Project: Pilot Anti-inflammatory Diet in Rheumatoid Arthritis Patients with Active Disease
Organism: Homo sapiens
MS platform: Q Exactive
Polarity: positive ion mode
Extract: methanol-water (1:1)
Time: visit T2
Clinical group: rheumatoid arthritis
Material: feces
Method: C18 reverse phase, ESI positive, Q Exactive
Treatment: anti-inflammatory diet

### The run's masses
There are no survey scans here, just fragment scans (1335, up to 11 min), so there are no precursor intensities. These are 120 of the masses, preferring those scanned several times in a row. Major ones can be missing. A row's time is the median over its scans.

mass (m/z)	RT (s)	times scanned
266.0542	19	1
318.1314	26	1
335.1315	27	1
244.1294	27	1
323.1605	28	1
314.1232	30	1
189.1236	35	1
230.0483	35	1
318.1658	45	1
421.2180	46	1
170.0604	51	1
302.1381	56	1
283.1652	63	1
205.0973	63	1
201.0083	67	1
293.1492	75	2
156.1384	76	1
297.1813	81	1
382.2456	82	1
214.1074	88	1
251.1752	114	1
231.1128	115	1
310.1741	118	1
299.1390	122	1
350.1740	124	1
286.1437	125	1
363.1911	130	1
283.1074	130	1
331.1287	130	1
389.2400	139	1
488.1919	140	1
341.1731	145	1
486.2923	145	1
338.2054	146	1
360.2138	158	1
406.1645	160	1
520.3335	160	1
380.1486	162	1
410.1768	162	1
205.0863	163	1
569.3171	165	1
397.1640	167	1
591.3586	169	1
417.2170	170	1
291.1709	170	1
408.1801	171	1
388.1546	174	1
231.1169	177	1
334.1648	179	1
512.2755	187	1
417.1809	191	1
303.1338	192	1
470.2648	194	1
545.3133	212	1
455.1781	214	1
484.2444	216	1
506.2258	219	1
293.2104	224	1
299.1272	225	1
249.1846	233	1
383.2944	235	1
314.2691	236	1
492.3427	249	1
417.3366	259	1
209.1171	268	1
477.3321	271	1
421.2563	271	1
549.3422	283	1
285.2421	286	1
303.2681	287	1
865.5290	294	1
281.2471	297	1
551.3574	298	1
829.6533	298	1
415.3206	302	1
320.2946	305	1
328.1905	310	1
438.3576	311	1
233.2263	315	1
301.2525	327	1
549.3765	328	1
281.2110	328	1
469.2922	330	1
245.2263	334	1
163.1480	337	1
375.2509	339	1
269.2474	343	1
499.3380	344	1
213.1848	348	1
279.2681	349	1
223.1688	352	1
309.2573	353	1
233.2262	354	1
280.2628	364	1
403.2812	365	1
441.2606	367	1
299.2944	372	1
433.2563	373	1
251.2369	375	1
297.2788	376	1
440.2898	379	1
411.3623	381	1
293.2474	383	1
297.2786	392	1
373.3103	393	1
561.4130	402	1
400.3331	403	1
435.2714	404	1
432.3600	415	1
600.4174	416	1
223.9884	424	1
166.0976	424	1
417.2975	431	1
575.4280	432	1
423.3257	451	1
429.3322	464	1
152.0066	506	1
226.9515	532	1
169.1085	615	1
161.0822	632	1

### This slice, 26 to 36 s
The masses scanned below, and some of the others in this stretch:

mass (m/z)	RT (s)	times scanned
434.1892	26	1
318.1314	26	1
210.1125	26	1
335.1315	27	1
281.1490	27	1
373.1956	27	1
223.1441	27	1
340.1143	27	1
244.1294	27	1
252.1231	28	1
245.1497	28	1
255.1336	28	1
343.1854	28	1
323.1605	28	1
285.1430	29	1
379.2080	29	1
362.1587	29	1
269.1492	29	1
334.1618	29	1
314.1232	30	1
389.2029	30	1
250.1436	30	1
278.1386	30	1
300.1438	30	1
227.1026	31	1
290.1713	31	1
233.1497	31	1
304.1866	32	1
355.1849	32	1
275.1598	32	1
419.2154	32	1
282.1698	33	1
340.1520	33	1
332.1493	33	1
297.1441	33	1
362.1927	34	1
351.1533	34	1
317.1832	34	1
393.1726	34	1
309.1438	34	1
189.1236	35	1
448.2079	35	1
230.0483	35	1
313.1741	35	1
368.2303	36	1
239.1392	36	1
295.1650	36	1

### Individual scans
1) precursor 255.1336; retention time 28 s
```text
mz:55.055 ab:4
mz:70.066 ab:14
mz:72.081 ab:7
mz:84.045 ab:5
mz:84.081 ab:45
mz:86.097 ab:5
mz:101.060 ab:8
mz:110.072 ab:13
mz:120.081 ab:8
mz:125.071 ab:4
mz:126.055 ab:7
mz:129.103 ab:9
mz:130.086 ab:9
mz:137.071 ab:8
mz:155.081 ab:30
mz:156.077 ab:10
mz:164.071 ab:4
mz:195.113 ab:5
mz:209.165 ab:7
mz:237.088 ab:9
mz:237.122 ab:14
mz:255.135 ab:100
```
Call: Tentative composition C12H19N2O4+. Estimated probability 0.87.
Peak formulas, by exact mass:
55.055: C4H7+
70.066: C4H8N+ (loss of C8H11NO4)
72.081: C4H10N+ (loss of C8H9NO4)
84.045: C4H6NO+ (loss of C8H13NO3)
84.081: C5H10N+ (loss of C7H9NO4)
86.097: C5H12N+ (loss of C7H7NO4)
101.060: C5H9O2+ (loss of C7H10N2O2)
120.081: C8H10N+ (loss of C4H9NO4)
125.071: C6H9N2O+ (loss of C6H10O3)
126.055: C6H8NO2+ (loss of C6H11NO2)
129.103: C6H13N2O+ (loss of C6H6O3)
130.086: C6H12NO2+ (loss of C6H7NO2)
137.071: C7H9N2O+ (loss of C5H10O3)
155.081: C7H11N2O2+ (loss of C5H8O2)
164.071: C9H10NO2+ (loss of C3H9NO2)
195.113: C10H15N2O2+ (loss of C2H4O2)
255.135: C12H19N2O4+ (precursor)

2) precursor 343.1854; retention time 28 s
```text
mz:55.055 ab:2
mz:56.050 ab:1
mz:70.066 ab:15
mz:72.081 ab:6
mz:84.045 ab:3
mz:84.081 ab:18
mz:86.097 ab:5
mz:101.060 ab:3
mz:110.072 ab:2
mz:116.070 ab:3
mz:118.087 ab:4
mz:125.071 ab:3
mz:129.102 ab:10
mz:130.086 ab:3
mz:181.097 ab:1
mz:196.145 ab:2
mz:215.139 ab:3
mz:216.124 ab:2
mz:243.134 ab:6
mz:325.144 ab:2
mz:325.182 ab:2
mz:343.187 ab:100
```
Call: Tentative composition C16H27N2O6+. This scan alone may not settle the call. Estimated probability 0.69.
Peak formulas, by exact mass:
55.055: C4H7+
56.050: C3H6N+
70.066: C4H8N+
72.081: C4H10N+
84.045: C4H6NO+
84.081: C5H10N+
86.097: C5H12N+
101.060: C5H9O2+
116.070: C5H10NO2+
118.087: C5H12NO2+
125.071: C6H9N2O+
129.102: C6H13N2O+
130.086: C6H12NO2+
181.097: C9H13N2O2+ (loss of C7H14O4)
215.139: C10H19N2O3+ (loss of C6H8O3)
216.124: C10H18NO4+ (loss of C6H9NO2)
243.134: C11H19N2O4+ (loss of C5H8O2)
343.187: C16H27N2O6+ (precursor)

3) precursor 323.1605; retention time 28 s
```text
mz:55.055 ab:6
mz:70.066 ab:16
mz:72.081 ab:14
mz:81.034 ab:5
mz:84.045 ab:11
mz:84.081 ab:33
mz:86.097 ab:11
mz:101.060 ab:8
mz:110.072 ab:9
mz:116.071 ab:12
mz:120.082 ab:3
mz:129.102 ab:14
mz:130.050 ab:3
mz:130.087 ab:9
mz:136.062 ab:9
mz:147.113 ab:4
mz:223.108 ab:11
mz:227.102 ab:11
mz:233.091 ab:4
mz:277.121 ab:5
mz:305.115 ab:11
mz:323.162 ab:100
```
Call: Mass differences fit C8H13NO5 to 120.082. By mass alone: 147.113 C6H15N2O2+, 136.062 C5H6N5+, 130.087 C6H12NO2+, 130.050 C5H8NO3+, 129.102 C6H13N2O+, 120.082 C8H10N+, 116.071 C5H10NO2+, 101.060 C5H9O2+, 86.097 C5H12N+, 84.081 C5H10N+, 84.045 C4H6NO+, 81.034 C5H5O+, 72.081 C4H10N+, 70.066 C4H8N+. Commonly read as 136.062 (protonated adenine), 86.097 (leucine or isoleucine immonium), 84.081 (lysine or pipecolate immonium), though other structures fit. Tentative formulas, best first: C16H23N2O5+ 0.12.

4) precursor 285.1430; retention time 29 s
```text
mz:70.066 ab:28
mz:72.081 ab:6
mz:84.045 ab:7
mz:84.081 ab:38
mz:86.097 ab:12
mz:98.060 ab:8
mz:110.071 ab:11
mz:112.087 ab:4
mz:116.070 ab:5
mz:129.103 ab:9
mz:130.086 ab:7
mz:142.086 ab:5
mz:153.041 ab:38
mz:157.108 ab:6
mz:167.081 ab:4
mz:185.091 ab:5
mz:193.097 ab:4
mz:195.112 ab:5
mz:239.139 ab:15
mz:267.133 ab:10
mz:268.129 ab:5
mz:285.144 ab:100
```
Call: Tentative composition C13H21N2O5+. This scan alone may not settle the call. Estimated probability 0.62.
Peak formulas, by exact mass:
70.066: C4H8N+
72.081: C4H10N+
84.045: C4H6NO+
84.081: C5H10N+
86.097: C5H12N+ (loss of C8H9NO5)
98.060: C5H8NO+ (loss of C8H13NO4)
116.070: C5H10NO2+ (loss of C8H11NO3)
129.103: C6H13N2O+ (loss of C7H8O4)
130.086: C6H12NO2+ (loss of C7H9NO3)
142.086: C7H12NO2+ (loss of C6H9NO3)
167.081: C8H11N2O2+ (loss of C5H10O3)
193.097: C10H13N2O2+ (loss of C3H8O3)
239.139: C12H19N2O3+ (loss of CH2O2)
285.144: C13H21N2O5+ (precursor)

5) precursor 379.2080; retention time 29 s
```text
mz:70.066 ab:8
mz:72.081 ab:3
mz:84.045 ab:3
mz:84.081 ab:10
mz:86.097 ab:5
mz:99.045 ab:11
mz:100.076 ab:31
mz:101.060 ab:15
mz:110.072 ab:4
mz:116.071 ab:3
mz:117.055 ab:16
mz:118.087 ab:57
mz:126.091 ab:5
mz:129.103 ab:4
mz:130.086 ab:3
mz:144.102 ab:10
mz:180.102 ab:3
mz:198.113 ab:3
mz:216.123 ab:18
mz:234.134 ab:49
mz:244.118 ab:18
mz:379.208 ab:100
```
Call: Likely formula C16H30N2O8 ([M+H]+, ion C16H31N2O8+). Estimated probability 0.85.
Peak formulas, by exact mass:
70.066: C4H8N+
72.081: C4H10N+
84.045: C4H6NO+
84.081: C5H10N+
86.097: C5H12N+
99.045: C5H7O2+
100.076: C5H10NO+
101.060: C5H9O2+
116.071: C5H10NO2+
117.055: C5H9O3+
118.087: C5H12NO2+
126.091: C7H12NO+
129.103: C6H13N2O+
130.086: C6H12NO2+
144.102: C7H14NO2+
180.102: C10H14NO2+
198.113: C10H16NO3+ (loss of C6H15NO5)
216.123: C10H18NO4+ (loss of C6H13NO4)
234.134: C10H20NO5+ (loss of C6H11NO3)
244.118: C11H18NO5+ (loss of C5H13NO3)
379.208: C16H31N2O8+ (precursor)

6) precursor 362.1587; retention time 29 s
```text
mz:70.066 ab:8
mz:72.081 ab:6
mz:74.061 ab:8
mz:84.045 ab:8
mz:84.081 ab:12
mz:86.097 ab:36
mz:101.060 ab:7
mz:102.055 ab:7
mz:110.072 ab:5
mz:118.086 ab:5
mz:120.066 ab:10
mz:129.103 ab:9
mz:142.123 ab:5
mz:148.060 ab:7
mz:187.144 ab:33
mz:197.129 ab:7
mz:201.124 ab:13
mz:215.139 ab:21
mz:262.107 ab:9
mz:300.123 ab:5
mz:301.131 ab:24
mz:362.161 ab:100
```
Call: By mass alone: 142.123 C8H16NO+, 129.103 C6H13N2O+, 120.066 C4H10NO3+, 118.086 C5H12NO2+, 110.072 C5H8N3+, 102.055 C4H8NO2+, 101.060 C5H9O2+, 86.097 C5H12N+, 84.081 C5H10N+, 84.045 C4H6NO+, 74.061 C3H8NO+, 72.081 C4H10N+, 70.066 C4H8N+. Commonly read as 86.097 (leucine or isoleucine immonium), 84.081 (lysine or pipecolate immonium), 84.045 (glutamate or glutamine fragment), though other structures fit.

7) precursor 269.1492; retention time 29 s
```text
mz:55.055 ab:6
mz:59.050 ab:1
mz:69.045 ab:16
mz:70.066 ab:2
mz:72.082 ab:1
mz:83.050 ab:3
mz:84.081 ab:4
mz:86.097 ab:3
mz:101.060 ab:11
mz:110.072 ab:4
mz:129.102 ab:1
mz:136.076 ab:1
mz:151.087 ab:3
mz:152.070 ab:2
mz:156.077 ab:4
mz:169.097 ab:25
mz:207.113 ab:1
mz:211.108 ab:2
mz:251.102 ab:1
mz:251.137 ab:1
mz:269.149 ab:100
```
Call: Tentative composition C13H21N2O4+. This scan alone may not settle the call. Estimated probability 0.78.
Peak formulas, by exact mass:
55.055: C4H7+
59.050: C3H7O+
69.045: C3H5N2+
70.066: C4H8N+ (loss of C9H13NO4)
72.082: C4H10N+ (loss of C9H11NO4)
83.050: C5H7O+ (loss of C8H14N2O3)
84.081: C5H10N+ (loss of C8H11NO4)
86.097: C5H12N+ (loss of C8H9NO4)
101.060: C5H9O2+ (loss of C8H12N2O2)
129.102: C6H13N2O+ (loss of C7H8O3)
136.076: C8H10NO+ (loss of C5H11NO3)
151.087: C8H11N2O+ (loss of C5H10O3)
152.070: C8H10NO2+ (loss of C5H11NO2)
169.097: C8H13N2O2+ (loss of C5H8O2)
207.113: C11H15N2O2+ (loss of C2H6O2)
211.108: C10H15N2O3+ (loss of C3H6O)
269.149: C13H21N2O4+ (precursor)

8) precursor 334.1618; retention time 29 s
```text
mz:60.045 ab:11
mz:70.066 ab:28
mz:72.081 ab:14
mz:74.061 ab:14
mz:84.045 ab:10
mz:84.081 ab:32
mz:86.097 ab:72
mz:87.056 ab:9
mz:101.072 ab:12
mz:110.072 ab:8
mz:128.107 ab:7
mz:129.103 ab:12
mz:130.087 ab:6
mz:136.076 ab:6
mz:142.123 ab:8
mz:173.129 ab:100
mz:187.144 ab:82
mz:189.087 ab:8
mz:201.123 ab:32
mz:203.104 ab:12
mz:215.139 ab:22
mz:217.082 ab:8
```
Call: Likely formula C13H23N3O7 ([M+H]+, ion C13H24N3O7+). Estimated probability 0.98.
Peak formulas, by exact mass:
60.045: C2H6NO+
70.066: C4H8N+
72.081: C4H10N+
74.061: C3H8NO+
84.045: C4H6NO+
84.081: C5H10N+
86.097: C5H12N+
87.056: C3H7N2O+
101.072: C4H9N2O+
110.072: C5H8N3+
128.107: C7H14NO+
129.103: C6H13N2O+
130.087: C6H12NO2+
136.076: C8H10NO+ (loss of C5H14N2O6)
142.123: C8H16NO+ (loss of C5H8N2O6)
173.129: C8H17N2O2+ (loss of C5H7NO5)
187.144: C9H19N2O2+ (loss of C4H5NO5)
189.087: C7H13N2O4+ (loss of C6H11NO3)
201.123: C9H17N2O3+ (loss of C4H7NO4)
203.104: C8H15N2O4+ (loss of C5H9NO3)
215.139: C10H19N2O3+ (loss of C3H5NO4)
217.082: C8H13N2O5+ (loss of C5H11NO2)

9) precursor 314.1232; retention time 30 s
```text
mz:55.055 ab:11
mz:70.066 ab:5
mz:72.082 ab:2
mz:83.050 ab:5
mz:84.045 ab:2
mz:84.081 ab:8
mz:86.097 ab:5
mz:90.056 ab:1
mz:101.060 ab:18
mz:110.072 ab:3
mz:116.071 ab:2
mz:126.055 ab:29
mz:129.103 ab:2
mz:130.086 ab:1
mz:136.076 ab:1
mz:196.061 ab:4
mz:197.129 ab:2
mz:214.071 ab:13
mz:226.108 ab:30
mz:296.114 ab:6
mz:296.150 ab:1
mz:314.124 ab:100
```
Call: The ion is C14H20NO7+. Estimated probability 0.99.
Peak formulas, by exact mass:
55.055: C4H7+
70.066: C4H8N+
72.082: C4H10N+
83.050: C5H7O+
84.045: C4H6NO+
84.081: C5H10N+
86.097: C5H12N+
90.056: C3H8NO2+
101.060: C5H9O2+
116.071: C5H10NO2+ (loss of C9H10O5)
126.055: C6H8NO2+ (loss of C8H12O5)
130.086: C6H12NO2+ (loss of C8H8O5)
136.076: C8H10NO+ (loss of C6H10O6)
196.061: C9H10NO4+ (loss of C5H10O3)
214.071: C9H12NO5+ (loss of C5H8O2)
226.108: C11H16NO4+ (loss of C3H4O3)
296.114: C14H18NO6+ (loss of H2O)
314.124: C14H20NO7+ (precursor)

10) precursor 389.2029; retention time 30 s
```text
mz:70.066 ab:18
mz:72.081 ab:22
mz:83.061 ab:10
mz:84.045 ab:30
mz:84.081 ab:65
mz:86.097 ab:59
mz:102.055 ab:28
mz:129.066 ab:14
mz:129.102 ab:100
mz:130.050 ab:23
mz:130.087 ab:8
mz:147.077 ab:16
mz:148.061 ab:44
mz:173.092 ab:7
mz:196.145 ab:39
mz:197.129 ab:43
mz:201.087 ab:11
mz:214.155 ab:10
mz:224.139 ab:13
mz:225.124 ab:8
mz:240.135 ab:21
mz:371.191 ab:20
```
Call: Tentatively Gln-Leu-Glu, CC(C)CC(NC(=O)C(N)CCC(N)=O)C(=O)NC(CCC(=O)O)C(=O)O or a related isomer (C16H28N4O7, [M+H]+). Estimated probability 0.52.
Peak formulas, by exact mass:
70.066: C4H8N+
72.081: C4H10N+
83.061: C4H7N2+
84.045: C4H6NO+
84.081: C5H10N+
86.097: C5H12N+
102.055: C4H8NO2+
129.066: C5H9N2O2+
129.102: C6H13N2O+
130.050: C5H8NO3+
130.087: C6H12NO2+
147.077: C5H11N2O3+
148.061: C5H10NO4+
173.092: C7H13N2O3+
196.145: C10H18N3O+ (loss of C6H11NO6)
197.129: C10H17N2O2+ (loss of C6H12N2O5)
201.087: C8H13N2O4+ (loss of C8H16N2O3)
214.155: C10H20N3O2+ (loss of C6H9NO5)
224.139: C11H18N3O2+ (loss of C5H11NO5)
225.124: C11H17N2O3+ (loss of C5H12N2O4)
240.135: C11H18N3O3+ (loss of C5H11NO4)

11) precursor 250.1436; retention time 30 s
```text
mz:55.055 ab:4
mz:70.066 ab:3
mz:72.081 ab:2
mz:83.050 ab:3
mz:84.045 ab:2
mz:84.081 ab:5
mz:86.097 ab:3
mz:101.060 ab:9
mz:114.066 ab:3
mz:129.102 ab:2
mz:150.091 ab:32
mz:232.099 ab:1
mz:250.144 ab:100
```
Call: Tentative composition C14H20NO3+. Estimated probability 0.53.
Peak formulas, by exact mass:
55.055: C4H7+ (loss of C10H13NO3)
70.066: C4H8N+ (loss of C10H12O3)
72.081: C4H10N+ (loss of C10H10O3)
83.050: C5H7O+ (loss of C9H13NO2)
84.045: C4H6NO+ (loss of C10H14O2)
84.081: C5H10N+ (loss of C9H10O3)
86.097: C5H12N+ (loss of C9H8O3)
101.060: C5H9O2+ (loss of C9H11NO)
150.091: C9H12NO+ (loss of C5H8O2)
250.144: C14H20NO3+ (precursor)

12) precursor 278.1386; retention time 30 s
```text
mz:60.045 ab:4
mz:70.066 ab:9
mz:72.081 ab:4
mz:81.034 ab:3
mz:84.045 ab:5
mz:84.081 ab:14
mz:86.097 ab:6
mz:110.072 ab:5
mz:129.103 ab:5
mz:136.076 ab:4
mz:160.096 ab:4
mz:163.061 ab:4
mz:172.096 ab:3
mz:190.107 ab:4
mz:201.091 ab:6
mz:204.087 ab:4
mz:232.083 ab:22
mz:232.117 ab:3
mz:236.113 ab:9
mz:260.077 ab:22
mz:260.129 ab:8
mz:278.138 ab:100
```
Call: Tentative composition C15H20NO4+. Another ion of the same compound would help confirm this.

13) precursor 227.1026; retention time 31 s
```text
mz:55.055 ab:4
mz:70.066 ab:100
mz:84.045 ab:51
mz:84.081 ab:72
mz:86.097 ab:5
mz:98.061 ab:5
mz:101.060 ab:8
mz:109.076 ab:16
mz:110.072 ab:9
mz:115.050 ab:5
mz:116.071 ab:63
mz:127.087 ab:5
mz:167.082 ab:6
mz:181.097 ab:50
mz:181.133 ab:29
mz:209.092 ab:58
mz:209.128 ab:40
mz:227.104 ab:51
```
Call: The ion is C10H15N2O4+. Estimated probability 1.00.
Peak formulas, by exact mass:
55.055: C4H7+ (loss of C6H8N2O4)
70.066: C4H8N+ (loss of C6H7NO4)
84.045: C4H6NO+ (loss of C6H9NO3)
84.081: C5H10N+ (loss of C5H5NO4)
86.097: C5H12N+ (loss of C5H3NO4)
98.061: C5H8NO+ (loss of C5H7NO3)
101.060: C5H9O2+ (loss of C5H6N2O2)
109.076: C6H9N2+ (loss of C4H6O4)
115.050: C4H7N2O2+ (loss of C6H8O2)
116.071: C5H10NO2+ (loss of C5H5NO2)
127.087: C6H11N2O+ (loss of C4H4O3)
167.082: C8H11N2O2+ (loss of C2H4O2)
181.097: C9H13N2O2+ (loss of CH2O2)
209.092: C10H13N2O3+ (loss of H2O)
227.104: C10H15N2O4+ (precursor)

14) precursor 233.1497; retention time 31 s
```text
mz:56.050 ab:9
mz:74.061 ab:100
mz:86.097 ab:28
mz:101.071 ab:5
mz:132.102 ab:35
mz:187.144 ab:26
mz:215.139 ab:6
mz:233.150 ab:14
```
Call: Likely formula C10H20N2O4 ([M+H]+, ion C10H21N2O4+). Estimated probability 0.99.
Peak formulas, by exact mass:
56.050: C3H6N+ (loss of C7H15NO4)
74.061: C3H8NO+ (loss of C7H13NO3)
86.097: C5H12N+ (loss of C5H9NO4)
101.071: C4H9N2O+ (loss of C6H12O3)
132.102: C6H14NO2+ (loss of C4H7NO2)
187.144: C9H19N2O2+ (loss of CH2O2)
215.139: C10H19N2O3+ (loss of H2O)
233.150: C10H21N2O4+ (precursor)

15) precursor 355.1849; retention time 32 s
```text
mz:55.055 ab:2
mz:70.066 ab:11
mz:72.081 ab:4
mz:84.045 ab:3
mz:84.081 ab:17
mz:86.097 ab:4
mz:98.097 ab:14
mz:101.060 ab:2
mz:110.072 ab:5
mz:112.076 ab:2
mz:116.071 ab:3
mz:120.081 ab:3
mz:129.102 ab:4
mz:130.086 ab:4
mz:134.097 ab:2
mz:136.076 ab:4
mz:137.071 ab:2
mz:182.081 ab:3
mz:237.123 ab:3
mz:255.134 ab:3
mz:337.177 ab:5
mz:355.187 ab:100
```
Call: Tentative formulas, best first: C17H27N2O6+ 0.75. The first would be C17H26N2O6 as [M+H]+. Under C17H27N2O6+: peaks explained: 337.177 C17H25N2O5+, 255.134 C12H19N2O4+, 237.123 C12H17N2O3+, 182.081 C9H12NO3+, 137.071 C7H9N2O+, 136.076 C8H10NO+, 134.097 C9H12N+, 130.086 C6H12NO2+, 129.102 C6H13N2O+, 120.081 C8H10N+, 116.071 C5H10NO2+, 112.076 C6H10NO+, 101.060 C5H9O2+, 98.097 C6H12N+, 86.097 C5H12N+, 84.081 C5H10N+, 84.045 C4H6NO+, 72.081 C4H10N+, 70.066 C4H8N+, 55.055 C4H7+.

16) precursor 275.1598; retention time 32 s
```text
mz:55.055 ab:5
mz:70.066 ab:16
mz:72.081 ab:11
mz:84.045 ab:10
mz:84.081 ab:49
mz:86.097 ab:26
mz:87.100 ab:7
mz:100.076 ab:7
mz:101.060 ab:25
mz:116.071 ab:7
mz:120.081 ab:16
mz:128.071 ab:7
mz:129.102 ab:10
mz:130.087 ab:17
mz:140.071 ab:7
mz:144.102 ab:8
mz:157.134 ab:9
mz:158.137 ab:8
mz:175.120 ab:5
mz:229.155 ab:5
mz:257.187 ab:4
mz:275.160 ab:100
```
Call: Likely formula C12H22N2O5 ([M+H]+, ion C12H23N2O5+). Estimated probability 0.81.
Peak formulas, by exact mass:
55.055: C4H7+
70.066: C4H8N+
72.081: C4H10N+
84.045: C4H6NO+ (loss of C8H17NO4)
84.081: C5H10N+ (loss of C7H13NO5)
86.097: C5H12N+ (loss of C7H11NO5)
100.076: C5H10NO+ (loss of C7H13NO4)
101.060: C5H9O2+ (loss of C7H14N2O3)
116.071: C5H10NO2+ (loss of C7H13NO3)
120.081: C8H10N+
128.071: C6H10NO2+ (loss of C6H13NO3)
129.102: C6H13N2O+ (loss of C6H10O4)
130.087: C6H12NO2+ (loss of C6H11NO3)
140.071: C7H10NO2+ (loss of C5H13NO3)
144.102: C7H14NO2+ (loss of C5H9NO3)
157.134: C8H17N2O+ (loss of C4H6O4)
229.155: C11H21N2O3+ (loss of CH2O2)
275.160: C12H23N2O5+ (precursor)
Possible structures for C12H22N2O5 [M+H]+ (probability):
CC(C)C(NCC(=O)NC(C(=O)O)C(C)C)C(=O)O (0.18)
other (0.82)

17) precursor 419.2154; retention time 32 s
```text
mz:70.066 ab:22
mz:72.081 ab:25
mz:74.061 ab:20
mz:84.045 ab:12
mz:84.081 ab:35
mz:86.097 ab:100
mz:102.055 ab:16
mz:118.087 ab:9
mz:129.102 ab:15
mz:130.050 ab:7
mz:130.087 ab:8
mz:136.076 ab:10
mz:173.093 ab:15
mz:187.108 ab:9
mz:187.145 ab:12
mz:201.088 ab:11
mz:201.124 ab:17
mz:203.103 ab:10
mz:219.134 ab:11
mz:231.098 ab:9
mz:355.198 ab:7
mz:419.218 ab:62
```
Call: By mass alone: 173.093 C7H13N2O3+, 136.076 C8H10NO+, 130.087 C6H12NO2+, 130.050 C5H8NO3+, 129.102 C6H13N2O+, 118.087 C5H12NO2+, 102.055 C4H8NO2+, 86.097 C5H12N+, 84.081 C5H10N+, 84.045 C4H6NO+, 74.061 C3H8NO+, 72.081 C4H10N+, 70.066 C4H8N+. Commonly read as 86.097 (leucine or isoleucine immonium), 84.081 (lysine or pipecolate immonium), 70.066 (proline immonium), though other structures fit. Tentative formulas, best first: C20H32N2NaO6+ 0.17.

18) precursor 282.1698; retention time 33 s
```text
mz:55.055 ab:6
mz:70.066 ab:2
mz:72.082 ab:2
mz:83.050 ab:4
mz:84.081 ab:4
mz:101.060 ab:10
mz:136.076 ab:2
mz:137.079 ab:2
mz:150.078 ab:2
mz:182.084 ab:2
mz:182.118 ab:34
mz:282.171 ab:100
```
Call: Tentative composition C15H24NO4+. The call may need more than this one scan. Estimated probability 0.77.
Peak formulas, by exact mass:
55.055: C4H7+
83.050: C5H7O+ (loss of C10H17NO3)
101.060: C5H9O2+ (loss of C10H15NO2)
182.118: C10H16NO2+ (loss of C5H8O2)
282.171: C15H24NO4+ (precursor)

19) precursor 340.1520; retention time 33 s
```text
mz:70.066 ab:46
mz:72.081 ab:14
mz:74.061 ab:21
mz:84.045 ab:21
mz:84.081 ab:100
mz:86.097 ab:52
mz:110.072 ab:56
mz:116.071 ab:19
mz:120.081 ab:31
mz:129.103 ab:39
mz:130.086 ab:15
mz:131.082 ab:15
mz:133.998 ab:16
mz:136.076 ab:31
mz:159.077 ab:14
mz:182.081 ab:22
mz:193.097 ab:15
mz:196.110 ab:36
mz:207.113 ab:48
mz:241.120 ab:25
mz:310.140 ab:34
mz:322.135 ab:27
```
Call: By mass alone: 159.077 C6H11N2O3+, 136.076 C8H10NO+, 131.082 C5H11N2O2+, 130.086 C6H12NO2+, 129.103 C6H13N2O+, 120.081 C8H10N+, 116.071 C5H10NO2+, 110.072 C5H8N3+, 86.097 C5H12N+, 84.081 C5H10N+, 84.045 C4H6NO+, 74.061 C3H8NO+, 72.081 C4H10N+, 70.066 C4H8N+. Commonly read as 136.076 (tyrosine immonium), 120.081 (phenylalanine immonium), 110.072 (histidine immonium), though other structures fit.

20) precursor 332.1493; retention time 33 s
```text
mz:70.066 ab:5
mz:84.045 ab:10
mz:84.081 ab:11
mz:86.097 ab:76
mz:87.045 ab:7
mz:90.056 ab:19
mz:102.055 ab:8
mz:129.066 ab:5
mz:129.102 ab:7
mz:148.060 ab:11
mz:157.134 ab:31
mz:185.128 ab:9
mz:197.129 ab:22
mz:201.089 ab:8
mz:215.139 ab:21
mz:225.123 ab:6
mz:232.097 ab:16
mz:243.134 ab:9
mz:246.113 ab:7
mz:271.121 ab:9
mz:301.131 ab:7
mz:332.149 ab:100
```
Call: By mass alone: 157.134 C8H17N2O+, 129.102 C6H13N2O+, 129.066 C5H9N2O2+, 102.055 C4H8NO2+, 90.056 C3H8NO2+, 87.045 C4H7O2+, 86.097 C5H12N+, 84.081 C5H10N+, 84.045 C4H6NO+, 70.066 C4H8N+. Commonly read as 86.097 (leucine or isoleucine immonium), though other structures fit.

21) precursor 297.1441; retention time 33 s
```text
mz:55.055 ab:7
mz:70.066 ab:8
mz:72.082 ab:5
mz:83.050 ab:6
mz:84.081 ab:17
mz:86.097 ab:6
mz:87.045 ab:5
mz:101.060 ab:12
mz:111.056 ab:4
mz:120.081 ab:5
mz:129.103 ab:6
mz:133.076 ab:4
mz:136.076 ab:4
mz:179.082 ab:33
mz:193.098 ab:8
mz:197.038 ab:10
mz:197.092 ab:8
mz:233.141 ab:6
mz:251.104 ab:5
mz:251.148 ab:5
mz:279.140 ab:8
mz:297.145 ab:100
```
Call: Tentative composition C14H21N2O5+. Another ion of the same compound would help confirm this. Estimated probability 0.62.
Peak formulas, by exact mass:
55.055: C4H7+
70.066: C4H8N+
72.082: C4H10N+
83.050: C5H7O+
84.081: C5H10N+
86.097: C5H12N+
87.045: C4H7O2+
101.060: C5H9O2+ (loss of C9H12N2O3)
111.056: C5H7N2O+ (loss of C9H14O4)
120.081: C8H10N+ (loss of C6H11NO5)
129.103: C6H13N2O+ (loss of C8H8O4)
133.076: C8H9N2+ (loss of C6H12O5)
136.076: C8H10NO+ (loss of C6H11NO4)
179.082: C9H11N2O2+ (loss of C5H10O3)
193.098: C10H13N2O2+ (loss of C4H8O3)
197.092: C9H13N2O3+ (loss of C5H8O2)
251.104: C12H15N2O4+ (loss of C2H6O)
297.145: C14H21N2O5+ (precursor)

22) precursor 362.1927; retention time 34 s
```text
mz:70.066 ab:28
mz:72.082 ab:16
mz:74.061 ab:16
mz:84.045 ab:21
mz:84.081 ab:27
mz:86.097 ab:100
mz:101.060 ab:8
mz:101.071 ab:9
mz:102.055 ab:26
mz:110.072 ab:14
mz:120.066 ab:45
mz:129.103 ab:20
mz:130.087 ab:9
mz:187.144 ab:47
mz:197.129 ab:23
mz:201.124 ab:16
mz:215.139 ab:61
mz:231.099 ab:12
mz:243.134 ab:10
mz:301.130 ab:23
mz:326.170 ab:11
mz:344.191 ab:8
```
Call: Likely formula C15H27N3O7 ([M+H]+, ion C15H28N3O7+). Estimated probability 0.97.
Peak formulas, by exact mass:
70.066: C4H8N+
72.082: C4H10N+
74.061: C3H8NO+
84.045: C4H6NO+
84.081: C5H10N+
86.097: C5H12N+
101.060: C5H9O2+
101.071: C4H9N2O+
102.055: C4H8NO2+
110.072: C5H8N3+
120.066: C4H10NO3+
129.103: C6H13N2O+
130.087: C6H12NO2+
187.144: C9H19N2O2+ (loss of C6H9NO5)
197.129: C10H17N2O2+ (loss of C5H11NO5)
201.124: C9H17N2O3+ (loss of C6H11NO4)
215.139: C10H19N2O3+ (loss of C5H9NO4)
231.099: C9H15N2O5+ (loss of C6H13NO2)
243.134: C11H19N2O4+ (loss of C4H9NO3)
301.130: C14H21O7+ (loss of CH7N3)
Possible structures for C15H27N3O7 [M+H]+ (probability):
Leu-Glu-Thr, CC(C)CC(N)C(=O)NC(CCC(=O)O)C(=O)NC(C(=O)O)C(C)O (0.09)
Ile-Glu-Thr, CCC(C)C(N)C(=O)NC(CCC(=O)O)C(=O)NC(C(=O)O)C(C)O (0.05)
Leu-Thr-Glu, CC(C)CC(N)C(=O)NC(C(=O)NC(CCC(=O)O)C(=O)O)C(C)O (0.04)
other (0.82)

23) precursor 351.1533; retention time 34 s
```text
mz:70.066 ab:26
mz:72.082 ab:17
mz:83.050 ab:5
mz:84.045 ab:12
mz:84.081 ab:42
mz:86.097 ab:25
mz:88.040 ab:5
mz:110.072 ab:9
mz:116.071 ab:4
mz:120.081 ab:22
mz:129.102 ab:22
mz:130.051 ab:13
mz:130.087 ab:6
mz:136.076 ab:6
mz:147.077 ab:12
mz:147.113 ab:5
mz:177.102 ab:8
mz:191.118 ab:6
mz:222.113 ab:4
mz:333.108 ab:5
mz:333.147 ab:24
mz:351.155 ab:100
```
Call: Tentative composition C17H23N2O6+. Estimated probability 0.50.
Peak formulas, by exact mass:
70.066: C4H8N+
72.082: C4H10N+
83.050: C5H7O+
84.045: C4H6NO+
84.081: C5H10N+
86.097: C5H12N+
88.040: C3H6NO2+
116.071: C5H10NO2+
120.081: C8H10N+
129.102: C6H13N2O+
130.051: C5H8NO3+
130.087: C6H12NO2+
136.076: C8H10NO+
147.077: C5H11N2O3+
147.113: C6H15N2O2+
177.102: C10H13N2O+ (loss of C7H10O5)
191.118: C11H15N2O+ (loss of C6H8O5)
222.113: C12H16NO3+ (loss of C5H7NO3)
351.155: C17H23N2O6+ (precursor)

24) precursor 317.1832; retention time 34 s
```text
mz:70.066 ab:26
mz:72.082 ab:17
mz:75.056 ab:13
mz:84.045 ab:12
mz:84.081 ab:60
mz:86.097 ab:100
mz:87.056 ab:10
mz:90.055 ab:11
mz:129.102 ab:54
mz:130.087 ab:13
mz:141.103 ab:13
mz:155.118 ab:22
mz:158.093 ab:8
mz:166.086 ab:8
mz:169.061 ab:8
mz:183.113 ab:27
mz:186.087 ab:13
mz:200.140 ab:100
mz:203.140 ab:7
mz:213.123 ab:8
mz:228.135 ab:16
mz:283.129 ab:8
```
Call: Likely formula C13H24N4O5 ([M+H]+, ion C13H25N4O5+). Estimated probability 0.84.
Peak formulas, by exact mass:
70.066: C4H8N+
72.082: C4H10N+
75.056: C2H7N2O+
84.045: C4H6NO+
84.081: C5H10N+
86.097: C5H12N+
87.056: C3H7N2O+
90.055: C3H8NO2+
129.102: C6H13N2O+ (loss of C7H12N2O4)
130.087: C6H12NO2+ (loss of C7H13N3O3)
141.103: C7H13N2O+ (loss of C6H12N2O4)
155.118: C8H15N2O+ (loss of C5H10N2O4)
158.093: C6H12N3O2+ (loss of C7H13NO3)
166.086: C9H12NO2+ (loss of C4H13N3O3)
169.061: C7H9N2O3+ (loss of C6H16N2O2)
183.113: C9H15N2O2+ (loss of C4H10N2O3)
186.087: C7H12N3O3+ (loss of C6H13NO2)
200.140: C9H18N3O2+ (loss of C4H7NO3)
203.140: C9H19N2O3+ (loss of C4H6N2O2)
213.123: C10H17N2O3+ (loss of C3H8N2O2)
228.135: C10H18N3O3+ (loss of C3H7NO2)

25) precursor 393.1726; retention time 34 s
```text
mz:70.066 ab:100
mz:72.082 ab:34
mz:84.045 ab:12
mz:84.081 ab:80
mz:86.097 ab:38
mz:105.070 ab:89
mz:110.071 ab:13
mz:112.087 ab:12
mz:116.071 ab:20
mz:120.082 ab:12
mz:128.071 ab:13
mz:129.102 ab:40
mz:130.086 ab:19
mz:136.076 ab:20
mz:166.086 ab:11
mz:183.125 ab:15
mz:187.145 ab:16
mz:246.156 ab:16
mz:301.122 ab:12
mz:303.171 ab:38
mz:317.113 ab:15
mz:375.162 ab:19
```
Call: Mass differences fit H2O to 375.162. By mass alone: 130.086 C6H12NO2+, 129.102 C6H13N2O+, 128.071 C6H10NO2+, 120.082 C8H10N+, 116.071 C5H10NO2+, 112.087 C5H10N3+, 110.071 C5H8N3+, 105.070 C8H9+, 86.097 C5H12N+, 84.081 C5H10N+, 84.045 C4H6NO+, 72.082 C4H10N+, 70.066 C4H8N+. Commonly read as 86.097 (leucine or isoleucine immonium), 84.081 (lysine or pipecolate immonium), 70.066 (proline immonium), though other structures fit. Tentative formulas, best first: C13H25N6O8+ 0.13.

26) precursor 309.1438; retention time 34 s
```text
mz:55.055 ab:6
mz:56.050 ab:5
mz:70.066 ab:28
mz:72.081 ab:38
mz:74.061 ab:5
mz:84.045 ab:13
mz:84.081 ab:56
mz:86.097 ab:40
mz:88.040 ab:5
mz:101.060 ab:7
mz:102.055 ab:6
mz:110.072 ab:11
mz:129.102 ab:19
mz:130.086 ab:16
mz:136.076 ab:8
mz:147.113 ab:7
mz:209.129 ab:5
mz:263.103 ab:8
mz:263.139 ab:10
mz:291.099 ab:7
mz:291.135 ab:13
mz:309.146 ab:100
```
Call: Tentative composition C15H21N2O5+. This scan alone may not settle the call. Estimated probability 0.67.
Peak formulas, by exact mass:
55.055: C4H7+
56.050: C3H6N+
70.066: C4H8N+
72.081: C4H10N+
74.061: C3H8NO+
84.045: C4H6NO+
84.081: C5H10N+
86.097: C5H12N+
88.040: C3H6NO2+
101.060: C5H9O2+
102.055: C4H8NO2+
129.102: C6H13N2O+ (loss of C9H8O4)
130.086: C6H12NO2+ (loss of C9H9NO3)
136.076: C8H10NO+ (loss of C7H11NO4)
147.113: C6H15N2O2+ (loss of C9H6O3)
209.129: C11H17N2O2+ (loss of C4H4O3)
263.103: C13H15N2O4+ (loss of C2H6O)
263.139: C14H19N2O3+ (loss of CH2O2)
291.135: C15H19N2O4+ (loss of H2O)
309.146: C15H21N2O5+ (precursor)

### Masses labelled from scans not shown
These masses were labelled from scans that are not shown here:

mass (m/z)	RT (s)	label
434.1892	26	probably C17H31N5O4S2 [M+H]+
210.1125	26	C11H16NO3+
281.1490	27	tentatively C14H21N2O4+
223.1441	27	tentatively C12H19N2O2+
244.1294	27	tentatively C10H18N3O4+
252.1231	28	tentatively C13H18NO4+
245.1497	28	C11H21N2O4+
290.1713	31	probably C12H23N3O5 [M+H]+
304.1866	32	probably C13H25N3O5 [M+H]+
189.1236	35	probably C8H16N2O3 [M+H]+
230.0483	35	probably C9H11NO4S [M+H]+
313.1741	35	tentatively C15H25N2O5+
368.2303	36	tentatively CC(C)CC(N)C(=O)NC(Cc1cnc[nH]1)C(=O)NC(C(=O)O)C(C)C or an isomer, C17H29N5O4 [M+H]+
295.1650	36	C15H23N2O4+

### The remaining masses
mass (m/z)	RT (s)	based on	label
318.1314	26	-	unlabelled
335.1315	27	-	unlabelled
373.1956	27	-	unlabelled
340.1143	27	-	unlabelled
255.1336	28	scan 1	tentatively C12H19N2O4+
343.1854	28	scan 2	tentatively C16H27N2O6+
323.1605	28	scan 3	unlabelled
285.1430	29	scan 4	tentatively C13H21N2O5+
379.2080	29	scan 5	probably C16H30N2O8 [M+H]+
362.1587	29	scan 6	unlabelled
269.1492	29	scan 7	tentatively C13H21N2O4+
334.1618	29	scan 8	probably C13H23N3O7 [M+H]+
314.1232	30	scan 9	C14H20NO7+
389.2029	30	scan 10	tentatively Gln-Leu-Glu or an isomer, C16H28N4O7 [M+H]+
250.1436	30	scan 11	tentatively C14H20NO3+
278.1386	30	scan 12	tentatively C15H20NO4+
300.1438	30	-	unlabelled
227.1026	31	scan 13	C10H15N2O4+
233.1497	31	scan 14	probably C10H20N2O4 [M+H]+
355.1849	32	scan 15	unlabelled
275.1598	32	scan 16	probably C12H22N2O5 [M+H]+
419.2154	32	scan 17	unlabelled
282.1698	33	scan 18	tentatively C15H24NO4+
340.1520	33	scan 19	unlabelled
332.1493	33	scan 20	unlabelled
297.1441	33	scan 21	tentatively C14H21N2O5+
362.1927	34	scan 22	probably C15H27N3O7 [M+H]+
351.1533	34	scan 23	tentatively C17H23N2O6+
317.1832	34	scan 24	probably C13H24N4O5 [M+H]+
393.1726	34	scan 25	unlabelled
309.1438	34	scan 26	tentatively C15H21N2O5+
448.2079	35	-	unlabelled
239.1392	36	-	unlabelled